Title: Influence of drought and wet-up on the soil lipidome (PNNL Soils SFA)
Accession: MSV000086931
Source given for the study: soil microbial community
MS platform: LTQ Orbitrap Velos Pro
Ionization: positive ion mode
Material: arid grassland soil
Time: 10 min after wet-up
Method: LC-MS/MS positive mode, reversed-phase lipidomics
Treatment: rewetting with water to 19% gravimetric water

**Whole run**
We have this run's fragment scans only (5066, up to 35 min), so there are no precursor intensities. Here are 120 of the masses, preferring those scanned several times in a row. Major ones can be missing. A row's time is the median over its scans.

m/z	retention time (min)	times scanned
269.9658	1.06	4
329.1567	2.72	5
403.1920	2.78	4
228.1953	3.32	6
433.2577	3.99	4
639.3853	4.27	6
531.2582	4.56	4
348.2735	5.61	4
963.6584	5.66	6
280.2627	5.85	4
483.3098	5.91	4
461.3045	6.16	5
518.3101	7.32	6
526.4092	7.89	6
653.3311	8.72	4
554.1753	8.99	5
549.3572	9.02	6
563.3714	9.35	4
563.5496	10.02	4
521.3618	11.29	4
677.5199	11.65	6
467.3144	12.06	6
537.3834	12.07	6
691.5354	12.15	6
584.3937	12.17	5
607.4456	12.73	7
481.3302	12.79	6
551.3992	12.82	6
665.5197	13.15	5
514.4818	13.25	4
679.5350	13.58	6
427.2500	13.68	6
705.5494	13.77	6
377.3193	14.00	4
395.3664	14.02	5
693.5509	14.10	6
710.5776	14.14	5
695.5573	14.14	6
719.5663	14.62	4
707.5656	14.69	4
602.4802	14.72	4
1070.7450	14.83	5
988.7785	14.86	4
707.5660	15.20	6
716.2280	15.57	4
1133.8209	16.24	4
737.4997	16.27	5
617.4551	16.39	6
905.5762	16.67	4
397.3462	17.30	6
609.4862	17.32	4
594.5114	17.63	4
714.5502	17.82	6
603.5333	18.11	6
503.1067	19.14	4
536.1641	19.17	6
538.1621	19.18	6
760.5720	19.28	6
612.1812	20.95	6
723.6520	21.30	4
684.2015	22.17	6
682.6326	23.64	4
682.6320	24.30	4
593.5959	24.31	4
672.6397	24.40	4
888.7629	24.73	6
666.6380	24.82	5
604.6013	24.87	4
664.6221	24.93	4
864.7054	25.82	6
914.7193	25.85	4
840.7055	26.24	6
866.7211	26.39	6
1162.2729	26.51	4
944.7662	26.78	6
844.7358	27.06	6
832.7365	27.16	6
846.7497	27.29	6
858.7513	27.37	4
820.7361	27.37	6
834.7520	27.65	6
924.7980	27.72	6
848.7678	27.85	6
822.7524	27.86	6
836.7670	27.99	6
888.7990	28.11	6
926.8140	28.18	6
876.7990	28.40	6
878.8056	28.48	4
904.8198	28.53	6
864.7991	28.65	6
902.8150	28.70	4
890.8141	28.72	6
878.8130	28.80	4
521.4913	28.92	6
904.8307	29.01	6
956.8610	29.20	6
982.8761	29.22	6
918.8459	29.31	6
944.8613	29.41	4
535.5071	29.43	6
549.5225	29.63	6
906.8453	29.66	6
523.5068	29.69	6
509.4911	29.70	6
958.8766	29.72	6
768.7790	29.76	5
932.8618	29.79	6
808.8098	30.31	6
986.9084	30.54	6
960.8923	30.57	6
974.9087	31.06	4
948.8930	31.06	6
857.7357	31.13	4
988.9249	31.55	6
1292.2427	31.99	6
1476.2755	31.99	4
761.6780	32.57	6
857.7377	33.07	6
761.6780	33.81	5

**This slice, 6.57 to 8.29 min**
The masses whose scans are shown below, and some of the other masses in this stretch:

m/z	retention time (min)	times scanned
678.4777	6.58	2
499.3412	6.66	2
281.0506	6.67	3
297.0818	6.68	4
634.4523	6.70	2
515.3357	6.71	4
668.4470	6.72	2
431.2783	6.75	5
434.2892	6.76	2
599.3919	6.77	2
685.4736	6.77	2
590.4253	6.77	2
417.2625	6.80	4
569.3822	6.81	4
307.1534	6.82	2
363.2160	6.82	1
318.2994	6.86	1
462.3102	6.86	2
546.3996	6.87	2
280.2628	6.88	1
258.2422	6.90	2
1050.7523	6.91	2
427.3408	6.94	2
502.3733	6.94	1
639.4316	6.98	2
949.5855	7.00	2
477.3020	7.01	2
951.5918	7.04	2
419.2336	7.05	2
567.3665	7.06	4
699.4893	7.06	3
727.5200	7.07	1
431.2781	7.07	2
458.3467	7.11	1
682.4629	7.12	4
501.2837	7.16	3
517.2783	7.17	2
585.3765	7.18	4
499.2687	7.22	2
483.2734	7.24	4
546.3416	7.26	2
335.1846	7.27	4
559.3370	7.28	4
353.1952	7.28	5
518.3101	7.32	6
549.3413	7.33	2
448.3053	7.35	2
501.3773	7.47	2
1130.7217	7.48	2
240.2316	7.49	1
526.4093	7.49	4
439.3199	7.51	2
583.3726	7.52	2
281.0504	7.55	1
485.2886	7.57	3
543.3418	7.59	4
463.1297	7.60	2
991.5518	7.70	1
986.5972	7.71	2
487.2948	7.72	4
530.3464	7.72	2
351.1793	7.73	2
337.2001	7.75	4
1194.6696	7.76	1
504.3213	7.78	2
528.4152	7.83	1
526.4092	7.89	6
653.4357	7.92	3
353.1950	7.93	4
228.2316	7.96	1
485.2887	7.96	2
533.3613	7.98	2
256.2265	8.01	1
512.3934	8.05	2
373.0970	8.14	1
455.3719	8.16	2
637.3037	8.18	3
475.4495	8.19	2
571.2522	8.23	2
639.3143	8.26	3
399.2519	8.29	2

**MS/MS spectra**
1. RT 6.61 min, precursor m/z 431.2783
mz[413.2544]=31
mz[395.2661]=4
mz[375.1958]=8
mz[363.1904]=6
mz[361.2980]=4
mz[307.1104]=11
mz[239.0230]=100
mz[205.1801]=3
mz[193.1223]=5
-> Best ion formula, uncertain: C26H39O5+. This scan alone may not settle the call. Some main peaks are unassigned, so the spectrum may be mixed.

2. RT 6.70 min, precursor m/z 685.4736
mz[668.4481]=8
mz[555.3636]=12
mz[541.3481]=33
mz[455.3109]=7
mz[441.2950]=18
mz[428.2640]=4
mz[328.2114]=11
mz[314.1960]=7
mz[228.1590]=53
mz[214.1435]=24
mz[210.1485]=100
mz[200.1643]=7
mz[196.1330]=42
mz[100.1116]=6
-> Ion C35H65N4O9+, likely [M+NH4]+ of C35H61N3O9; structure open.
Annotated peaks:
- 668.4481 C35H62N3O9+ (loss of NH3)
- 555.3636 C29H51N2O8+
- 541.3481 C28H49N2O8+
- 455.3109 C24H43N2O6+
- 441.2950 C23H41N2O6+
- 428.2640 C22H38NO7+
- 328.2114 C17H30NO5+
- 314.1960 C16H28NO5+
- 228.1590 C12H22NO3+
- 214.1435 C11H20NO3+
- 210.1485 C12H20NO2+
- 200.1643 C11H22NO2+
- 196.1330 C11H18NO2+
- 100.1116 C6H14N+
Ranked candidates for C35H61N3O9 [M+NH4]+:
- 10% Enniatin A1, CCC(C)C1C(=O)OC(C(C)C)C(=O)N(C)C(C(C)CC)C(=O)OC(C(C)C)C(=O)N(C)C(C(C)C)C(=O)OC(C(C)C)C(=O)N1C
- 3% CCC(C)C1C(=O)OC(C(C)C)C(=O)N(C)C(CC(C)C)C(=O)OC(C(C)C)C(=O)N(C)C(C(C)C)C(=O)OC(C(C)C)C(=O)N1C
- 87% something else

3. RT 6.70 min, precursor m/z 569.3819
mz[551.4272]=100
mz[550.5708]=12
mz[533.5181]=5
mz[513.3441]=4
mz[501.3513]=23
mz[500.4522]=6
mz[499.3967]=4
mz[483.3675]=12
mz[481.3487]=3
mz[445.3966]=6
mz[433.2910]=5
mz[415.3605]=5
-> The ion is C35H53O6+. This scan alone may not settle the call. Some main peaks are unassigned, so the spectrum may be mixed.

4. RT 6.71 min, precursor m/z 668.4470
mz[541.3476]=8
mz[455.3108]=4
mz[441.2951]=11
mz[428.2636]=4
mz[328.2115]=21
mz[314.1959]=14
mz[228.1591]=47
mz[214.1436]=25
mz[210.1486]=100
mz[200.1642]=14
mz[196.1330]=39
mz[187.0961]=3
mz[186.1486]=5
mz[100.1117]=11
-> Appears at about the same time as scan 2, and together they fit one molecule, C35H61N3O9, as [M+NH4]+ there and [M+H]+ here. Tentatively CCC(C)C1C(=O)OC(C(C)C)C(=O)N(C)C(CC(C)C)C(=O)OC(C(C)C)C(=O)N(C)C(C(C)C)C(=O)OC(C(C)C)C(=O)N1C or a related isomer (C35H61N3O9, [M+H]+).
Annotated peaks:
- 541.3476 C28H49N2O8+
- 441.2951 C23H41N2O6+
- 428.2636 C22H38NO7+
- 328.2115 C17H30NO5+
- 314.1959 C16H28NO5+
- 228.1591 C12H22NO3+
- 214.1436 C11H20NO3+
- 210.1486 C12H20NO2+
- 200.1642 C11H22NO2+
- 196.1330 C11H18NO2+
- 186.1486 C10H20NO2+
- 100.1117 C6H14N+

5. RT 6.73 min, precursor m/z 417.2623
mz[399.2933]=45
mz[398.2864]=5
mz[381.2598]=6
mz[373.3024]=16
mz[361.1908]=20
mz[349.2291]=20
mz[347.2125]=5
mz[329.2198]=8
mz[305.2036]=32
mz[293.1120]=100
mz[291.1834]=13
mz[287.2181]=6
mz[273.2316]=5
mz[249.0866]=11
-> The ion is C25H37O5+. This scan alone may not settle the call. Some main peaks are unassigned, so the spectrum may be mixed.

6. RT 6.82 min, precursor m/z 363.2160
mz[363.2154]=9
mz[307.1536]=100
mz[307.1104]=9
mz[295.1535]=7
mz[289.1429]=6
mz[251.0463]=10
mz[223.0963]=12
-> Ion C21H31O5+, likely [M+H]+ of C21H30O5; structure open.
Annotated peaks:
- 363.2154 C21H31O5+ precursor
- 307.1536 C17H23O5+ (loss of C4H8)
- 295.1535 C16H23O5+ (loss of C5H8)
- 289.1429 C17H21O4+ (loss of C4H10O)
- 223.0963 C12H15O4+
Ranked candidates for C21H30O5 [M+H]+:
- 8% CC(C)=CCc1c(O)c2c(c(C(=O)CC(C)C)c1O)OC(C(C)(C)O)C2
- 6% CCC(C)C(=O)c1c(O)c(CC=C(C)C)c(O)c(CC2OC2(C)C)c1O
- 86% something else

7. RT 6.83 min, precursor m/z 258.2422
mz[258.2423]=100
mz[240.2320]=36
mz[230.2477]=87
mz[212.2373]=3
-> Ion C15H32NO2+, likely [M+H]+ of C15H31NO2; structure open.
Annotated peaks:
- 258.2423 C15H32NO2+ precursor
- 240.2320 C15H30NO+ (loss of H2O)
- 230.2477 C14H32NO+ (loss of CO)

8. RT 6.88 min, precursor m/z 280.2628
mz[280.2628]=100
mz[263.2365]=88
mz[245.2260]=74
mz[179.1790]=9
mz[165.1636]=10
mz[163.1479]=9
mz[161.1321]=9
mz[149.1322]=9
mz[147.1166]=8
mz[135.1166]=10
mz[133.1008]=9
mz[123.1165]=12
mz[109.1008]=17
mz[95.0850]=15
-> The ion is C18H34NO+.
Annotated peaks:
- 280.2628 C18H34NO+ precursor
- 263.2365 C18H31O+ (loss of NH3)
- 245.2260 C18H29+ (loss of H2O + NH3)
- 179.1790 C13H23+
- 165.1636 C12H21+
- 163.1479 C12H19+
- 149.1322 C11H17+
- 147.1166 C11H15+
- 135.1166 C10H15+
- 133.1008 C10H13+
- 123.1165 C9H15+
- 109.1008 C8H13+
- 95.0850 C7H11+

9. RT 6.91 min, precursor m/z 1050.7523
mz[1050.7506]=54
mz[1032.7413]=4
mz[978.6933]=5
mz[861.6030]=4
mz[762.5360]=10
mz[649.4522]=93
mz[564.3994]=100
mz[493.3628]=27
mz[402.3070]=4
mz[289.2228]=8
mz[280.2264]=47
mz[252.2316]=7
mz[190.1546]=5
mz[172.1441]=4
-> Ion C54H100N9O11+, likely [M+H]+ of C54H99N9O11; structure open.
Annotated peaks:
- 1050.7506 C54H100N9O11+ precursor
- 1032.7413 C54H98N9O10+ (loss of H2O)
- 978.6933 C50H92N9O10+ (loss of C4H8O)
- 762.5360 C41H72N5O8+
- 289.2228 C13H29N4O3+
- 280.2264 C17H30NO2+
- 252.2316 C16H30NO+
- 190.1546 C8H20N3O2+

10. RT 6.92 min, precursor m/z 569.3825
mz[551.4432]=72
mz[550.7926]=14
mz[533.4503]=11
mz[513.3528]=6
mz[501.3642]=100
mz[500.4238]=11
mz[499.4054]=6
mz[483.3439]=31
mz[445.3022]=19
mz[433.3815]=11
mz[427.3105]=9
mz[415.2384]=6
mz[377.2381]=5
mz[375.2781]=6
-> The ion is C35H53O6+. This scan alone may not settle the call. Some main peaks are unassigned, so the spectrum may be mixed.

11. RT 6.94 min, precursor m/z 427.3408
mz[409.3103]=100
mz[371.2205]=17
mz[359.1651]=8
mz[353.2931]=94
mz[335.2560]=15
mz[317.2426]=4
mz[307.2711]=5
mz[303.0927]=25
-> Best ion formula, uncertain: C25H47O5+. This scan alone may not settle the call. Some main peaks are unassigned, so the spectrum may be mixed.

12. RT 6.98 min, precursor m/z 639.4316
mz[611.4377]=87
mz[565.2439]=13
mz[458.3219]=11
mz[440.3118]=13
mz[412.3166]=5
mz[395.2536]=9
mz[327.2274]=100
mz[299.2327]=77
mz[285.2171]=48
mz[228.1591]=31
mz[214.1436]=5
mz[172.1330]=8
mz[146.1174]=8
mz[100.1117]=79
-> Ion C33H59N4O8+, likely [M+H]+ of C33H58N4O8; structure open. Class: Peptidomimetics.
Annotated peaks:
- 611.4377 C32H59N4O7+ (loss of CO)
- 458.3219 C23H44N3O6+
- 440.3118 C23H42N3O5+
- 412.3166 C22H42N3O4+
- 395.2536 C21H35N2O5+
- 327.2274 C17H31N2O4+
- 299.2327 C16H31N2O3+
- 285.2171 C15H29N2O3+
- 228.1591 C12H22NO3+
- 214.1436 C11H20NO3+
- 172.1330 C9H18NO2+
- 146.1174 C7H16NO2+
- 100.1117 C6H14N+

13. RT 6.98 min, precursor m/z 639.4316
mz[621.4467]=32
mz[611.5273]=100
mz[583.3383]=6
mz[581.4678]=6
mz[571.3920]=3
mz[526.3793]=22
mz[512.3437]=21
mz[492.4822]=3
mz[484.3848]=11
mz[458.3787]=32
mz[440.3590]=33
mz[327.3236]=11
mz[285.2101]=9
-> The ion is C33H59N4O8+. This scan alone may not settle the call. Some main peaks are unassigned, so the spectrum may be mixed.

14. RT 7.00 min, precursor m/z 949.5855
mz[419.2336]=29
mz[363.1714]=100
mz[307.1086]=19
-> Best ion formula, uncertain: C56H87O8P2+.
Annotated peaks:
- 419.2336 C24H36O4P+
- 363.1714 C20H28O4P+
- 307.1086 C16H20O4P+

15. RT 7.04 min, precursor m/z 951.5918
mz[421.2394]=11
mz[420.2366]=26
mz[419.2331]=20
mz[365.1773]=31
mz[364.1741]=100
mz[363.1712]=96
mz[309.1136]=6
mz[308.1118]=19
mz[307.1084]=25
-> Best ion formula, uncertain: C56H87O8P2+. What was isolated is the M+2 isotope of that ion.

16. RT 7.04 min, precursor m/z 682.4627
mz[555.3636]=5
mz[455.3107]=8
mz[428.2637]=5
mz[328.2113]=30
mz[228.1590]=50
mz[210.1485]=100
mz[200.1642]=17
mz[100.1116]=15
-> Neutral formula C36H63N3O9 ([M+H]+); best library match Enniatin A, SMILES CCC(C)C1C(=O)OC(C(C)C)C(=O)N(C)C(C(C)CC)C(=O)OC(C(C)C)C(=O)N(C)C(C(C)CC)C(=O)OC(C(C)C)C(=O)N1C. Isomers are not excluded.
Annotated peaks:
- 555.3636 C29H51N2O8+
- 455.3107 C24H43N2O6+
- 428.2637 C22H38NO7+
- 328.2113 C17H30NO5+
- 228.1590 C12H22NO3+
- 210.1485 C12H20NO2+
- 200.1642 C11H22NO2+
- 100.1116 C6H14N+

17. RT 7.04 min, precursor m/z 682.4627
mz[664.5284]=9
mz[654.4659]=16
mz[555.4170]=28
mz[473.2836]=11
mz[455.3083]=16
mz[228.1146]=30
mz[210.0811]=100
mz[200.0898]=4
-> The ion is C36H64N3O9+. This scan alone may not settle the call.

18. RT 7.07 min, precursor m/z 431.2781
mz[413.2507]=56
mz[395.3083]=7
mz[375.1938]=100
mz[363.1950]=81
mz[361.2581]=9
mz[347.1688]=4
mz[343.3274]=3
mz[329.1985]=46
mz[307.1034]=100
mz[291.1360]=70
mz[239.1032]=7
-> The ion is C26H39O5+. This scan alone may not settle the call. Some main peaks are unassigned, so the spectrum may be mixed.

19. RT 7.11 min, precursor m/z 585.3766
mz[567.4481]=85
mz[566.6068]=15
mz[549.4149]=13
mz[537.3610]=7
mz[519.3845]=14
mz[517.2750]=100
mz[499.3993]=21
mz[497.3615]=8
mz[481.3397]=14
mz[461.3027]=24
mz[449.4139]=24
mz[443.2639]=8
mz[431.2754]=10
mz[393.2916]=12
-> The ion is C35H53O7+. This scan alone may not settle the call. Some main peaks are unassigned, so the spectrum may be mixed.

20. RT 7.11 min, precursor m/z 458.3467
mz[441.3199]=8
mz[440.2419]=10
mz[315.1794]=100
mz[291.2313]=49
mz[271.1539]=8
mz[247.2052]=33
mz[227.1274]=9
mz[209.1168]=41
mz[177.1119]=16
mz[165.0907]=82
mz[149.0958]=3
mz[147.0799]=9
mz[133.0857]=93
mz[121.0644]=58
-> Ion C25H48NO6+, likely [M+NH4]+ of C25H44O6; structure open.
Annotated peaks:
- 441.3199 C25H45O6+ (loss of NH3)
- 315.1794 C16H27O6+
- 271.1539 C14H23O5+
- 247.2052 C17H27O+
- 227.1274 C12H19O4+
- 209.1168 C12H17O3+
- 165.0907 C10H13O2+
- 147.0799 C10H11O+
- 121.0644 C8H9O+
Ranked candidates for C25H44O6 [M+NH4]+:
- 43% CCCCCCC(C)(C)c1ccc(OCCOCCOCCOCCOCCO)cc1
- 11% CCCCCCCCCc1ccc(OCCOCCOCCOCCOCCO)cc1
- 4% CCCCCC(C)(CC)c1ccc(OCCOCCOCCOCCOCCO)cc1
- 4% CCC(C)CCC(CC)c1ccc(OCCOCCOCCOCCOCCO)cc1
- 38% something else

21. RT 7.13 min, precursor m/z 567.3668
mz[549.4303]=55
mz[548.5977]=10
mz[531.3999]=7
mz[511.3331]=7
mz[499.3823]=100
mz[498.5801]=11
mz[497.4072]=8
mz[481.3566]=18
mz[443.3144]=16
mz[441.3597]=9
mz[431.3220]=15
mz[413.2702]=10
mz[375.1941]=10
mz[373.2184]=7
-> The ion is C35H51O6+. This scan alone may not settle the call.

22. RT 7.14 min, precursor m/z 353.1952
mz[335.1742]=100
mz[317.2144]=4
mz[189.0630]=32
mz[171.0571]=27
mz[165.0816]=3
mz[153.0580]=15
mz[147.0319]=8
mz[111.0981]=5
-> The ion is C19H29O6+. This scan alone may not settle the call. Some main peaks are unassigned, so the spectrum may be mixed.

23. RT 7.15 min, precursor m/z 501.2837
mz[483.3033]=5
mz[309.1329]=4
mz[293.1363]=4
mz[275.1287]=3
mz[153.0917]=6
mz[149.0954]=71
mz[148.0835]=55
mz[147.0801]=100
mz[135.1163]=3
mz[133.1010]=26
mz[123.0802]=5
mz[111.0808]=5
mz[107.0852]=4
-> Ion C29H41O7+, likely [M+H]+ of C29H40O7; structure open.
Annotated peaks:
- 149.0954 C10H13O+
- 147.0801 C10H11O+
- 133.1010 C10H13+
- 123.0802 C8H11O+
- 111.0808 C7H11O+

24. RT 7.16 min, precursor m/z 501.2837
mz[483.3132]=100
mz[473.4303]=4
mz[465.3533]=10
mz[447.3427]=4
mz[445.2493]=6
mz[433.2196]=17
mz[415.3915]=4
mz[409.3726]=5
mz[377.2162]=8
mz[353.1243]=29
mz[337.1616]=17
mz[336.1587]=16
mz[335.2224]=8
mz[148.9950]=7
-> Best ion formula, uncertain: C29H41O7+. This scan alone may not settle the call. Some main peaks are unassigned, so the spectrum may be mixed.

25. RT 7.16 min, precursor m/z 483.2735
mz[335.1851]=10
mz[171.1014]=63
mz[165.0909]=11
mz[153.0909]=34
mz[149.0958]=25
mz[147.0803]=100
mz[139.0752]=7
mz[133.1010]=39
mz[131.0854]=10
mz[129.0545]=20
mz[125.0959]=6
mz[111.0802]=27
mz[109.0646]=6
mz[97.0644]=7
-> Best ion formula, uncertain: C29H39O6+.
Annotated peaks:
- 335.1851 C19H27O5+
- 171.1014 C9H15O3+
- 165.0909 C10H13O2+
- 153.0909 C9H13O2+
- 149.0958 C10H13O+
- 147.0803 C10H11O+
- 139.0752 C8H11O2+
- 133.1010 C10H13+
- 131.0854 C10H11+
- 129.0545 C6H9O3+
- 125.0959 C8H13O+
- 111.0802 C7H11O+
- 109.0646 C7H9O+
- 97.0644 C6H9O+
Ranked candidates for C29H38O6 [M+H]+:
- 11% C=CCC1OC(c2ccc(CCC)cc2)OC2C(C(O)CO)OC(c3ccc(CCC)cc3)OC12
- 89% something else

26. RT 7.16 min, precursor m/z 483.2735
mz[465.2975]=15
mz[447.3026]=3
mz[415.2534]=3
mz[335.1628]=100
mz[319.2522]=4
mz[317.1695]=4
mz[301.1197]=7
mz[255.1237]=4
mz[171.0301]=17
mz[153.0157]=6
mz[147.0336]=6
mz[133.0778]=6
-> Best ion formula, uncertain: C29H39O6+. Another ion of the same compound would help confirm this.
Annotated peaks:
- 335.1628 C22H23O3+

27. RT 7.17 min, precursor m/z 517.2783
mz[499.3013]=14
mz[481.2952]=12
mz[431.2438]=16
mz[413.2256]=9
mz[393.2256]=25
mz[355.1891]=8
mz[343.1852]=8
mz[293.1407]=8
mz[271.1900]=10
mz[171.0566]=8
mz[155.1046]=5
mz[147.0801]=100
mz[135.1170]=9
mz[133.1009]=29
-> Low-mass fragments fit 135.1170 C10H15+, 133.1009 C10H13+. Formula: undetermined. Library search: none.

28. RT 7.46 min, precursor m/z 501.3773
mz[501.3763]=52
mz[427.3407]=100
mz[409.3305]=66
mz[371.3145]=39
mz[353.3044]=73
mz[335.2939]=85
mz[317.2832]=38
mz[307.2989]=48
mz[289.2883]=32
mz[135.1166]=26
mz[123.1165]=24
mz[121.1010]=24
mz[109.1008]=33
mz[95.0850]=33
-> C28H53O7+ fits the precursor's mass; [M+H]+ of C28H52O7. Structure not assigned.
Annotated peaks:
- 501.3763 C28H53O7+ precursor
- 427.3407 C25H47O5+ (loss of C3H6O2)
- 409.3305 C25H45O4+ (loss of C3H8O3)
- 371.3145 C22H43O4+
- 353.3044 C22H41O3+
- 335.2939 C22H39O2+
- 307.2989 C21H39O+
- 289.2883 C21H37+
- 135.1166 C10H15+
- 123.1165 C9H15+
- 121.1010 C9H13+
- 109.1008 C8H13+
- 95.0850 C7H11+

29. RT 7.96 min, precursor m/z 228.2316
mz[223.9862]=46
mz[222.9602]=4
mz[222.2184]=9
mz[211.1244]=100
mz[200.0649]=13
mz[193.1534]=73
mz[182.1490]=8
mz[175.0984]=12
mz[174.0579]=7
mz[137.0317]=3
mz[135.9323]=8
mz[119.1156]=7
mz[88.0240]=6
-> Best ion formula, uncertain: C14H30NO+. This scan alone may not settle the call. Some main peaks are unassigned, so the spectrum may be mixed.

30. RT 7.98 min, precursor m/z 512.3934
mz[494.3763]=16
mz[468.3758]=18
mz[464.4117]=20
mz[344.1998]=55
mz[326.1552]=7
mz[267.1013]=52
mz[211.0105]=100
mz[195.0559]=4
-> Best ion formula, uncertain: C29H54NO6+. This scan alone may not settle the call.

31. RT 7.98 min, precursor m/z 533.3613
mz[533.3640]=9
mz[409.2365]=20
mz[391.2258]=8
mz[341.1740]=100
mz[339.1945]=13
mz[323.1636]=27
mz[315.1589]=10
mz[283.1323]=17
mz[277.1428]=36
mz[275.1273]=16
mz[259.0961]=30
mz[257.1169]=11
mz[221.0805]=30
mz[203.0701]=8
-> Best ion formula, uncertain: C35H49O4+. Another ion of the same compound would help confirm this.
Annotated peaks:
- 533.3640 C35H49O4+ precursor
- 409.2365 C26H33O4+
- 391.2258 C26H31O3+
- 341.1740 C21H25O4+
- 339.1945 C22H27O3+
- 323.1636 C21H23O3+
- 315.1589 C19H23O4+
- 283.1323 C18H19O3+
- 277.1428 C16H21O4+
- 275.1273 C16H19O4+
- 259.0961 C15H15O4+
- 257.1169 C16H17O3+
- 221.0805 C12H13O4+
- 203.0701 C12H11O3+

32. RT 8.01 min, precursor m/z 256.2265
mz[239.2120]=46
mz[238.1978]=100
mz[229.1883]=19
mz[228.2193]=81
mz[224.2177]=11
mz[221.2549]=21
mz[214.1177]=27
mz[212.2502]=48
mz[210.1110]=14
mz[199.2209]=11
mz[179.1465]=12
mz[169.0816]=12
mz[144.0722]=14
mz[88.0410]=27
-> Best ion formula, uncertain: C15H30NO2+. Some main peaks are unassigned, so the spectrum may be mixed.

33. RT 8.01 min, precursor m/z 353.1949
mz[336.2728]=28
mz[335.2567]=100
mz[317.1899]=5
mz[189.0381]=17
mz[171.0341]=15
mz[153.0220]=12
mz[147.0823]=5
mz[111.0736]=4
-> The ion is C19H29O6+. This scan alone may not settle the call. Some main peaks are unassigned, so the spectrum may be mixed.

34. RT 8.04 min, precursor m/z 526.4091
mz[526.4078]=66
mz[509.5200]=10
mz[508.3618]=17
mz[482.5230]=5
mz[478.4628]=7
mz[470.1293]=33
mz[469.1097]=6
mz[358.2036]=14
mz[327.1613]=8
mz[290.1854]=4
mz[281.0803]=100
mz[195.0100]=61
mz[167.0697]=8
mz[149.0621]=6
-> The ion is C30H56NO6+. This scan alone may not settle the call.

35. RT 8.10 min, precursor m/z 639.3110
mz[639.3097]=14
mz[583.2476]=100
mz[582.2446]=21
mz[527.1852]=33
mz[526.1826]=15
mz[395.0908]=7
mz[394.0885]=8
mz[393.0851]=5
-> Losses from the precursor: C4H8 to 583.2476. Formula candidates: C31H47N2O12+, score 0.19. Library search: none.

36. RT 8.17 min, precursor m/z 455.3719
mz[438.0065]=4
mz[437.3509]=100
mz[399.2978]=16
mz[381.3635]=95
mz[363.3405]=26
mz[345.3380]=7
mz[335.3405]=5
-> Best ion formula, uncertain: C27H51O5+. This scan alone may not settle the call. Some main peaks are unassigned, so the spectrum may be mixed.

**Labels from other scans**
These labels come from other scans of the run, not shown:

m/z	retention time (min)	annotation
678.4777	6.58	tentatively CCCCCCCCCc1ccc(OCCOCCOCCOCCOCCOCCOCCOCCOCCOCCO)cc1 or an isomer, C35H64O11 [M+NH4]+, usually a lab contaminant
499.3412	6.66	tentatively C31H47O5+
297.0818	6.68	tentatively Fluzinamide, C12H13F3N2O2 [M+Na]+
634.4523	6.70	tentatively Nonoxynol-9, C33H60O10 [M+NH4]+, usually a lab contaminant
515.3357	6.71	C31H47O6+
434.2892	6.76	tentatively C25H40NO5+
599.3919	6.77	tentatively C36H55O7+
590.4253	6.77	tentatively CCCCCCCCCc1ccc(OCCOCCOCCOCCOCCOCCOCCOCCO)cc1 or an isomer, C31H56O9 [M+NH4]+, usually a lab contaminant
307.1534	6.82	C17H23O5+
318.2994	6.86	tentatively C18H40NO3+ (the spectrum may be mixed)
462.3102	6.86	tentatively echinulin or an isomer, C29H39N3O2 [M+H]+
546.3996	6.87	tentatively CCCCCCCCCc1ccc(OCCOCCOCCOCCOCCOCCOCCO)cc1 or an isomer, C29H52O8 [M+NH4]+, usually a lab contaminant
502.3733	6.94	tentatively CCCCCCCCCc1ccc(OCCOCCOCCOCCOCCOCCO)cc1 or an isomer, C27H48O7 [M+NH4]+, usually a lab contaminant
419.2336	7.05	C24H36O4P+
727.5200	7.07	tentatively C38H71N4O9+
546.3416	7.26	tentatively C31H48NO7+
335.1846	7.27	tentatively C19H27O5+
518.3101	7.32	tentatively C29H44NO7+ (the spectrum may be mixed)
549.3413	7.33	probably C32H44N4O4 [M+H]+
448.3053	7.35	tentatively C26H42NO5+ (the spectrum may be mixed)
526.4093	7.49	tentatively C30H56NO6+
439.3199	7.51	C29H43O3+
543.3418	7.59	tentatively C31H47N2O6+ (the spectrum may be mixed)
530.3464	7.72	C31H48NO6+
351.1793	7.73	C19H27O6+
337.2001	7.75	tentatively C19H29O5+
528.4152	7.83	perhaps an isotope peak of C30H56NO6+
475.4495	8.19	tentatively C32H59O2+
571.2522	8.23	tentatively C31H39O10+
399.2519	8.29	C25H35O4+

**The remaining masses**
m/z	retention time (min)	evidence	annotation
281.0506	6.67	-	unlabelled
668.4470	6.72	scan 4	tentatively CCC(C)C1C(=O)OC(C(C)C)C(=O)N(C)C(CC(C)C)C(=O)OC(C(C)C)C(=O)N(C)C(C(C)C)C(=O)OC(C(C)C)C(=O)N1C or an isomer, C35H61N3O9 [M+H]+
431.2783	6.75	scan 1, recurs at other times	tentatively C26H39O5+ (the spectrum may be mixed) (perhaps background, or a peak's tail)
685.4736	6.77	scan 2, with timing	probably [M+NH4]+ of the molecule that gives 668.4470 (C35H61N3O9)
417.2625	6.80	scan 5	probably C25H37O5+ (the spectrum may be mixed)
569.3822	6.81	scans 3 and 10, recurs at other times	probably C35H53O6+ (the spectrum may be mixed) (perhaps background, or a peak's tail)
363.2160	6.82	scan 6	probably C21H30O5 [M+H]+
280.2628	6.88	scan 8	C18H34NO+
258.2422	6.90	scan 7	probably C15H31NO2 [M+H]+
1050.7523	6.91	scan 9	probably C54H99N9O11 [M+H]+
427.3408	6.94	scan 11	tentatively C25H47O5+ (the spectrum may be mixed)
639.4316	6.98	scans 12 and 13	probably C33H58N4O8 [M+H]+
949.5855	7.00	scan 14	tentatively C56H87O8P2+
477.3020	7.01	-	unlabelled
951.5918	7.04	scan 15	perhaps an isotope peak of C56H87O8P2+
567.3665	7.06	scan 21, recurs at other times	probably C35H51O6+ (perhaps background, or a peak's tail)
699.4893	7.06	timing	probably [M+NH4]+ of the molecule that gives 682.4629 (putatively Enniatin A or an isomer)
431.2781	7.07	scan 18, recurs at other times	probably C26H39O5+ (the spectrum may be mixed) (perhaps background, or a peak's tail)
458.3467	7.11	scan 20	probably C25H44O6 [M+NH4]+, in a PEG-type series, so probably a contaminant
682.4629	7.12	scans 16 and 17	putatively Enniatin A or an isomer, C36H63N3O9 [M+H]+
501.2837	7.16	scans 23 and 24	probably C29H40O7 [M+H]+
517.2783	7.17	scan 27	unlabelled
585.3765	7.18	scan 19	probably C35H53O7+ (the spectrum may be mixed)
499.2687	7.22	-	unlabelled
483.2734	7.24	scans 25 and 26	tentatively C29H39O6+
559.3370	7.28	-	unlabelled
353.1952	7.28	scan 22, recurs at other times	probably C19H29O6+ (the spectrum may be mixed) (perhaps background, or a peak's tail)
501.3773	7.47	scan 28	probably C28H52O7 [M+H]+
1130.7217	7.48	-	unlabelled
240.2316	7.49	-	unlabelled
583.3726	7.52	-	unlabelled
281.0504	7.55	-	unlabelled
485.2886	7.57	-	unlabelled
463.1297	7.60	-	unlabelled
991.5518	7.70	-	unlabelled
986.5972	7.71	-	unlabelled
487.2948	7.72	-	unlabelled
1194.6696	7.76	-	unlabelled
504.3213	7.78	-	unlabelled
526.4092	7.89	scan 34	probably C30H56NO6+
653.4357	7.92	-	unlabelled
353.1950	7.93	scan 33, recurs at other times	probably C19H29O6+ (the spectrum may be mixed) (perhaps background, or a peak's tail)
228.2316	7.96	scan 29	tentatively C14H30NO+ (the spectrum may be mixed)
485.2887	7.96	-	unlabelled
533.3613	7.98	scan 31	tentatively C35H49O4+
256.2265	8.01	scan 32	tentatively C15H30NO2+ (the spectrum may be mixed)
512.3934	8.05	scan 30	tentatively C29H54NO6+
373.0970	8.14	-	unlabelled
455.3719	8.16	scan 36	tentatively C27H51O5+ (the spectrum may be mixed)
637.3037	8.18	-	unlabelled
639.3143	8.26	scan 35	unlabelled

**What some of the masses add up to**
- At 6.72 min, 2 masses probably come from one molecule, tentatively CCC(C)C1C(=O)OC(C(C)C)C(=O)N(C)C(CC(C)C)C(=O)OC(C(C)C)C(=O)N(C)C(C(C)C)C(=O)OC(C(C)C)C(=O)N1C or an isomer (C35H61N3O9): 668.4470 [M+H]+ and 685.4736 [M+NH4]+.
- At 7.12 min, 2 masses probably come from one molecule, putatively Enniatin A or an isomer (C36H63N3O9): 682.4629 [M+H]+ and 699.4893 [M+NH4]+.